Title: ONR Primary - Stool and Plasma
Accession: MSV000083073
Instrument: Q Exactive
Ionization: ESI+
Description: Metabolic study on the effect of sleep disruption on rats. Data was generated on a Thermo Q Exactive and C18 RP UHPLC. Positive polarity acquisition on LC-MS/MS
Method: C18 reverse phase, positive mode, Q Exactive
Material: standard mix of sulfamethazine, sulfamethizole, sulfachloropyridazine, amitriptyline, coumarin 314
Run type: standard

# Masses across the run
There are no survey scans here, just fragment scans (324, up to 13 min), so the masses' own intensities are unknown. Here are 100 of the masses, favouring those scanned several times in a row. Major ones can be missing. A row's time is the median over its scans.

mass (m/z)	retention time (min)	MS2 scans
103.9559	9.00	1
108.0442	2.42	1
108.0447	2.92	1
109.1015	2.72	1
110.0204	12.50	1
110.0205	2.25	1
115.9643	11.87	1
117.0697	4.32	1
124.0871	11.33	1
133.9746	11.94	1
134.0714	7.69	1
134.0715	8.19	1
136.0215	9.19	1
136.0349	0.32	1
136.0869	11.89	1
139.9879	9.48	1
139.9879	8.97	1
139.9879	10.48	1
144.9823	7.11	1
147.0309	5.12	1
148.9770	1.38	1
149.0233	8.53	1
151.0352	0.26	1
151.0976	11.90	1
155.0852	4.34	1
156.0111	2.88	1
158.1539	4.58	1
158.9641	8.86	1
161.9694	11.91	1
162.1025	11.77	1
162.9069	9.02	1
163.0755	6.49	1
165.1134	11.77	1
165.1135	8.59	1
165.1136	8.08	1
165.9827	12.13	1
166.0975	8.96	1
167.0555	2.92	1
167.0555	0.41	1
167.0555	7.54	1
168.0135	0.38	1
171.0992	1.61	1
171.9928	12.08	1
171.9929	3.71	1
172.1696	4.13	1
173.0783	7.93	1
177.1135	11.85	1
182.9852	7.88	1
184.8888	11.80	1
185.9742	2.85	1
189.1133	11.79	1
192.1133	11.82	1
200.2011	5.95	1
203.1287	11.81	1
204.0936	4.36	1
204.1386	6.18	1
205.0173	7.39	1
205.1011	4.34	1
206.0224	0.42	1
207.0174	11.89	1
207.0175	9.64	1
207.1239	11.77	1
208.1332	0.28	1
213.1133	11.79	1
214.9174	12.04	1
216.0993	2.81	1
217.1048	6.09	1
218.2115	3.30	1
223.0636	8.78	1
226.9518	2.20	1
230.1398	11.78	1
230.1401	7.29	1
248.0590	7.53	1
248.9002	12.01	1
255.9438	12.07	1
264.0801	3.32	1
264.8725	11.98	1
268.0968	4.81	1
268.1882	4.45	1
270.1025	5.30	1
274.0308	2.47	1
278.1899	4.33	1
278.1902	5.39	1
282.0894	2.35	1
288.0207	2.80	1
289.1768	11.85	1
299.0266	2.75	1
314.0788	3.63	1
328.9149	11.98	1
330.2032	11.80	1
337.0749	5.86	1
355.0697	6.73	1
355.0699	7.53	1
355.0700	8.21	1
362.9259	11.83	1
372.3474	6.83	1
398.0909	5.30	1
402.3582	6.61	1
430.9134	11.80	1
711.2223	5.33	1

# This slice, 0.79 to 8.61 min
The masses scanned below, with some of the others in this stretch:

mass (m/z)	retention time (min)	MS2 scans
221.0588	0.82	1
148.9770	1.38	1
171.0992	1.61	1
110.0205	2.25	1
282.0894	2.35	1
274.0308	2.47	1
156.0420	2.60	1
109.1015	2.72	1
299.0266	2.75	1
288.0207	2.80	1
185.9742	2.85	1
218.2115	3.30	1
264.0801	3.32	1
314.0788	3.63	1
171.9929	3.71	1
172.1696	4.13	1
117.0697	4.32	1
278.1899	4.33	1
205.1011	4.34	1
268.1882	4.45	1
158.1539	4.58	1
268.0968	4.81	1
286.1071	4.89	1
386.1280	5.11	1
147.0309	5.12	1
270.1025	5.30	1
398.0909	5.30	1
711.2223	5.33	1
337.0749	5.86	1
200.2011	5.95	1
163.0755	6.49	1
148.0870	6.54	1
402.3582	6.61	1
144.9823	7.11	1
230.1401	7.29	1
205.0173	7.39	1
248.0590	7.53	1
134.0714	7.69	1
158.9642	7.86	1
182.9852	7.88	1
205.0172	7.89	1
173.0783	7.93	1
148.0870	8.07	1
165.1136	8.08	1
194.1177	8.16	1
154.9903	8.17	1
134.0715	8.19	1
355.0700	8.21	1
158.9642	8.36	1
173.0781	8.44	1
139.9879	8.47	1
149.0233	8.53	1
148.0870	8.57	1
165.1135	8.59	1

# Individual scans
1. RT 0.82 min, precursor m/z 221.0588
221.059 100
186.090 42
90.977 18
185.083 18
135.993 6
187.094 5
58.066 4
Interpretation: Ion C10H10ClN4+, likely [M+H]+ of C10H9ClN4; structure open. Confidence 0.85.
Candidates for C10H9ClN4 [M+H]+, with the chance of each: 4-N-(6-chloropyridazin-3-yl)benzene-1,4-diamine, Nc1ccc(Nc2ccc(Cl)nn2)cc1 (0.07); Nc1ccc(Nc2nccc(Cl)n2)cc1 (in silico) (0.06); 4-N-(5-chloropyrimidin-2-yl)benzene-1,4-diamine, Nc1ccc(Nc2ncc(Cl)cn2)cc1 (0.06); something else (0.81)
Peak formulas, by exact mass: 185.083: C10H9N4+ (loss of HCl); 186.090: C10H10N4+•; 221.059: precursor

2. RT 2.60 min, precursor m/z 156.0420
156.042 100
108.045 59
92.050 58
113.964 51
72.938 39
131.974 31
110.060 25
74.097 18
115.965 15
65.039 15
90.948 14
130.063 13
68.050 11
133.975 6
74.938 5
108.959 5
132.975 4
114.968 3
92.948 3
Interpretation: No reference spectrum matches. No confident formula. Fragments with one fitting formula: 108.045 C6H6NO+, 92.050 C6H6N+.

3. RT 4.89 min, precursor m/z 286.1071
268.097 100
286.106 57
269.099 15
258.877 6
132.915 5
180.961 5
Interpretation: Ion C16H16NO4+, likely [M+H]+ of C16H15NO4; structure open. Confidence 0.86.
Candidates for C16H15NO4 [M+H]+, with the chance of each: Coumarin 343, O=C(O)c1cc2cc3c4c(c2oc1=O)CCCN4CCC3 (0.41); something else (0.59)
Peak formulas, by exact mass: 268.097: C16H14NO3+ (loss of H2O); 286.106: precursor

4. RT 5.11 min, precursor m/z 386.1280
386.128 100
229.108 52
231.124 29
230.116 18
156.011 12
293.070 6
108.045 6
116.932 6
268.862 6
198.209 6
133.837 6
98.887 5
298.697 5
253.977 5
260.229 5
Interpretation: Best ion formula, uncertain: C18H20N5O3S+. The call may need more than this one scan. Confidence 0.61.
Peak formulas, by exact mass: 108.045: C6H6NO+; 156.011: C6H6NO2S+; 229.108: C12H13N4O+; 231.124: C12H15N4O+; 386.128: precursor

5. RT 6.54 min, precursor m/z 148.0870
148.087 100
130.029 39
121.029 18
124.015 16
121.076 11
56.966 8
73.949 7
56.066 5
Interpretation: Best ion formula, uncertain: C8H10N3+. Possibly formed in the source.

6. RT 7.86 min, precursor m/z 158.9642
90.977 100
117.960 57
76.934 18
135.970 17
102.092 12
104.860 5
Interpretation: Likely salt cluster ion. Confidence 0.80.

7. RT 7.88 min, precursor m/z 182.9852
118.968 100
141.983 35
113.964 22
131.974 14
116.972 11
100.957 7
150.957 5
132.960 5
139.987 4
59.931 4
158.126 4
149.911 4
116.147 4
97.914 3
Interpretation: Likely inorganic or metal-containing ion. Confidence 0.80.

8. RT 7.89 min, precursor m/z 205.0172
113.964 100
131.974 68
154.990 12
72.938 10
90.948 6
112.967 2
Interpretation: Likely inorganic or metal-containing ion. Confidence 0.80.

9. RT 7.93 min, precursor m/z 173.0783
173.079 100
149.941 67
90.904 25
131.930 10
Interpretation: Likely inorganic or metal-containing ion. Confidence 0.80.

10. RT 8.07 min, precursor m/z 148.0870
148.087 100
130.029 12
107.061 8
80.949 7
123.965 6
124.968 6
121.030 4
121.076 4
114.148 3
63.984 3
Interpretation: Best ion formula, uncertain: C8H10N3+.

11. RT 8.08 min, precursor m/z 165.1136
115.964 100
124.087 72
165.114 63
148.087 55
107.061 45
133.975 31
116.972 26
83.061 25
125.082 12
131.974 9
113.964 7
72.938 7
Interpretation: Best ion formula, uncertain: C8H13N4+. Confidence 0.88.
Peak formulas, by exact mass: 83.061: C4H7N2+ (loss of C4H6N2); 107.061: C6H7N2+ (loss of C2H6N2); 124.087: C6H10N3+ (loss of C2H3N); 125.082: C5H9N4+ (loss of C3H4); 148.087: C8H10N3+ (loss of NH3); 165.114: precursor

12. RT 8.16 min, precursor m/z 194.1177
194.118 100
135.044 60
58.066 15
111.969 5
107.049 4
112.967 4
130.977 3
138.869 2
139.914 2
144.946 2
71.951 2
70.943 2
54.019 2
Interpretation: Composition C11H16NO2+; not identified further. This scan alone may not settle the call. Confidence 0.97.
Candidates for C11H16NO2 [M]+, with the chance of each: (4-carboxyphenyl)methyl-trimethylazanium, C[N+](C)(C)Cc1ccc(C(=O)O)cc1 (0.47); something else (0.53)
Peak formulas, by exact mass: 58.066: C3H8N+; 107.049: C7H7O+ (loss of C4H9NO); 135.044: C8H7O2+ (loss of C3H9N); 194.118: precursor

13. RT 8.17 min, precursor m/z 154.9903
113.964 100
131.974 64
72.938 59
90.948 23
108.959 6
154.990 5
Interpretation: Likely inorganic or metal-containing ion. Confidence 0.80.

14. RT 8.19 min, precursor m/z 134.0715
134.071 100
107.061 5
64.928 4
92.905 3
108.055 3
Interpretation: Ion C7H8N3+, likely [M+H]+ of C7H7N3; structure open. Confidence 0.88.
Candidates for C7H7N3 [M+H]+, with the chance of each: 5,6-dihydropyrido[3,4-d]pyrimidine, C1=NCCc2cncnc21 (0.06); 6-Aminoindazole, Nc1ccc2cn[nH]c2c1 (0.04); 1H-indazol-5-amine, Nc1ccc2[nH]ncc2c1 (0.04); something else (0.86)
Peak formulas, by exact mass: 107.061: C6H7N2+ (loss of HCN); 108.055: C5H6N3+ (loss of C2H2); 134.071: precursor

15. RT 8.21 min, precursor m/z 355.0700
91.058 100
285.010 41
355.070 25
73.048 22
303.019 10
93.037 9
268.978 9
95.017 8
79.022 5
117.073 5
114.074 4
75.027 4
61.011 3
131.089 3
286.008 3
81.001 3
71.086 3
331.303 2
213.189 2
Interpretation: Likely siloxane background ion. Confidence 0.95.

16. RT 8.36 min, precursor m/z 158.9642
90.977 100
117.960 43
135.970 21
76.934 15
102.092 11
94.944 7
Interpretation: Likely salt cluster ion. Confidence 0.80.

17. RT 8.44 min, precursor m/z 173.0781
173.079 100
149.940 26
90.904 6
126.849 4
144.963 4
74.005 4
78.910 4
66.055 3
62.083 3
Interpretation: Likely inorganic or metal-containing ion. This scan alone may not settle the call. Confidence 0.78.

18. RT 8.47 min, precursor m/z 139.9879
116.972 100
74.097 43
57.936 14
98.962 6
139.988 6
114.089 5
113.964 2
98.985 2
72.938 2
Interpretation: Likely inorganic or metal-containing ion. Confidence 0.80.

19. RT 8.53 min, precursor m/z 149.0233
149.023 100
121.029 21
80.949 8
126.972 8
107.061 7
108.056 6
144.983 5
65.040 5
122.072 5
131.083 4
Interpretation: Composition C8H5O3+; not identified further.

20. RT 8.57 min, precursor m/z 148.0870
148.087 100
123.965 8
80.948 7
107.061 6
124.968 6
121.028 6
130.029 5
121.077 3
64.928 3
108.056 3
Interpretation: Best ion formula, uncertain: C8H10N3+.

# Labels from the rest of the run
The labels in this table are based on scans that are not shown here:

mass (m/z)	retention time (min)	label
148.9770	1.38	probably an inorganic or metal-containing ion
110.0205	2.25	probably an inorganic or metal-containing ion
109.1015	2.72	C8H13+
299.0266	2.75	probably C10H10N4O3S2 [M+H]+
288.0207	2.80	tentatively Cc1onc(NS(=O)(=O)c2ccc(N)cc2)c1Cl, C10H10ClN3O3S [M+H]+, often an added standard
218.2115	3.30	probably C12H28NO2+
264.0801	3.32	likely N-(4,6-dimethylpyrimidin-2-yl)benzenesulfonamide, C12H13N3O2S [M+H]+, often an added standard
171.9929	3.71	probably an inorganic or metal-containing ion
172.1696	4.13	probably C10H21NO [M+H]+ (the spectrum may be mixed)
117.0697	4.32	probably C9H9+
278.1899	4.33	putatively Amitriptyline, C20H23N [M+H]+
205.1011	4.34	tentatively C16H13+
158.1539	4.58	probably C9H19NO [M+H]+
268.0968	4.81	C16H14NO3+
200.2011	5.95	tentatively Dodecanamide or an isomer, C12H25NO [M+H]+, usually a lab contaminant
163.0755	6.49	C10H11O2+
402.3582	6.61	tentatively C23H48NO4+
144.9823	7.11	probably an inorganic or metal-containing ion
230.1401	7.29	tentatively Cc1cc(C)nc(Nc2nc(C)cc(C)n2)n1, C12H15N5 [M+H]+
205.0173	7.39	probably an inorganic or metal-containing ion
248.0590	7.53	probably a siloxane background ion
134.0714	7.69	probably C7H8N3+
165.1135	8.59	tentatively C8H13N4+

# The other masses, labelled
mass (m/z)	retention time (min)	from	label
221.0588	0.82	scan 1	probably C10H9ClN4 [M+H]+
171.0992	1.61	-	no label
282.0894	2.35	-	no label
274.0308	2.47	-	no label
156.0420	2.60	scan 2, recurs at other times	no label (perhaps background, or a peak's tail)
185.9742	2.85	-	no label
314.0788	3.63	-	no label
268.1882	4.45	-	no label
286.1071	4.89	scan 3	probably C16H15NO4 [M+H]+
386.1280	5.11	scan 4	tentatively C18H20N5O3S+
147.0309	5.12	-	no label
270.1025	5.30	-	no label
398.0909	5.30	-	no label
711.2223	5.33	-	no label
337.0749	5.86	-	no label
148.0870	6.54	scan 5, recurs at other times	tentatively C8H10N3+ (perhaps background, or a peak's tail)
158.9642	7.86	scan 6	probably a salt cluster ion
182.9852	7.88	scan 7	probably an inorganic or metal-containing ion
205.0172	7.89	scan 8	probably an inorganic or metal-containing ion
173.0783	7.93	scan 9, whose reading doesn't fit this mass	no label
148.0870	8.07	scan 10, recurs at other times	tentatively C8H10N3+ (perhaps background, or a peak's tail)
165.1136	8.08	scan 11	tentatively C8H13N4+
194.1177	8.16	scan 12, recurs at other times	probably C11H16NO2+ (perhaps background, or a peak's tail)
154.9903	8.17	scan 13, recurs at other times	probably an inorganic or metal-containing ion (perhaps background, or a peak's tail)
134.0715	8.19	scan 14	probably C7H7N3 [M+H]+
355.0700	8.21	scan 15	probably a siloxane background ion
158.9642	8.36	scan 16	probably a salt cluster ion
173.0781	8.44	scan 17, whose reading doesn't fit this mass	no label
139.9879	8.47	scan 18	probably an inorganic or metal-containing ion
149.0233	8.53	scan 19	probably C8H5O3+
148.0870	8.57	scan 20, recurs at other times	tentatively C8H10N3+ (perhaps background, or a peak's tail)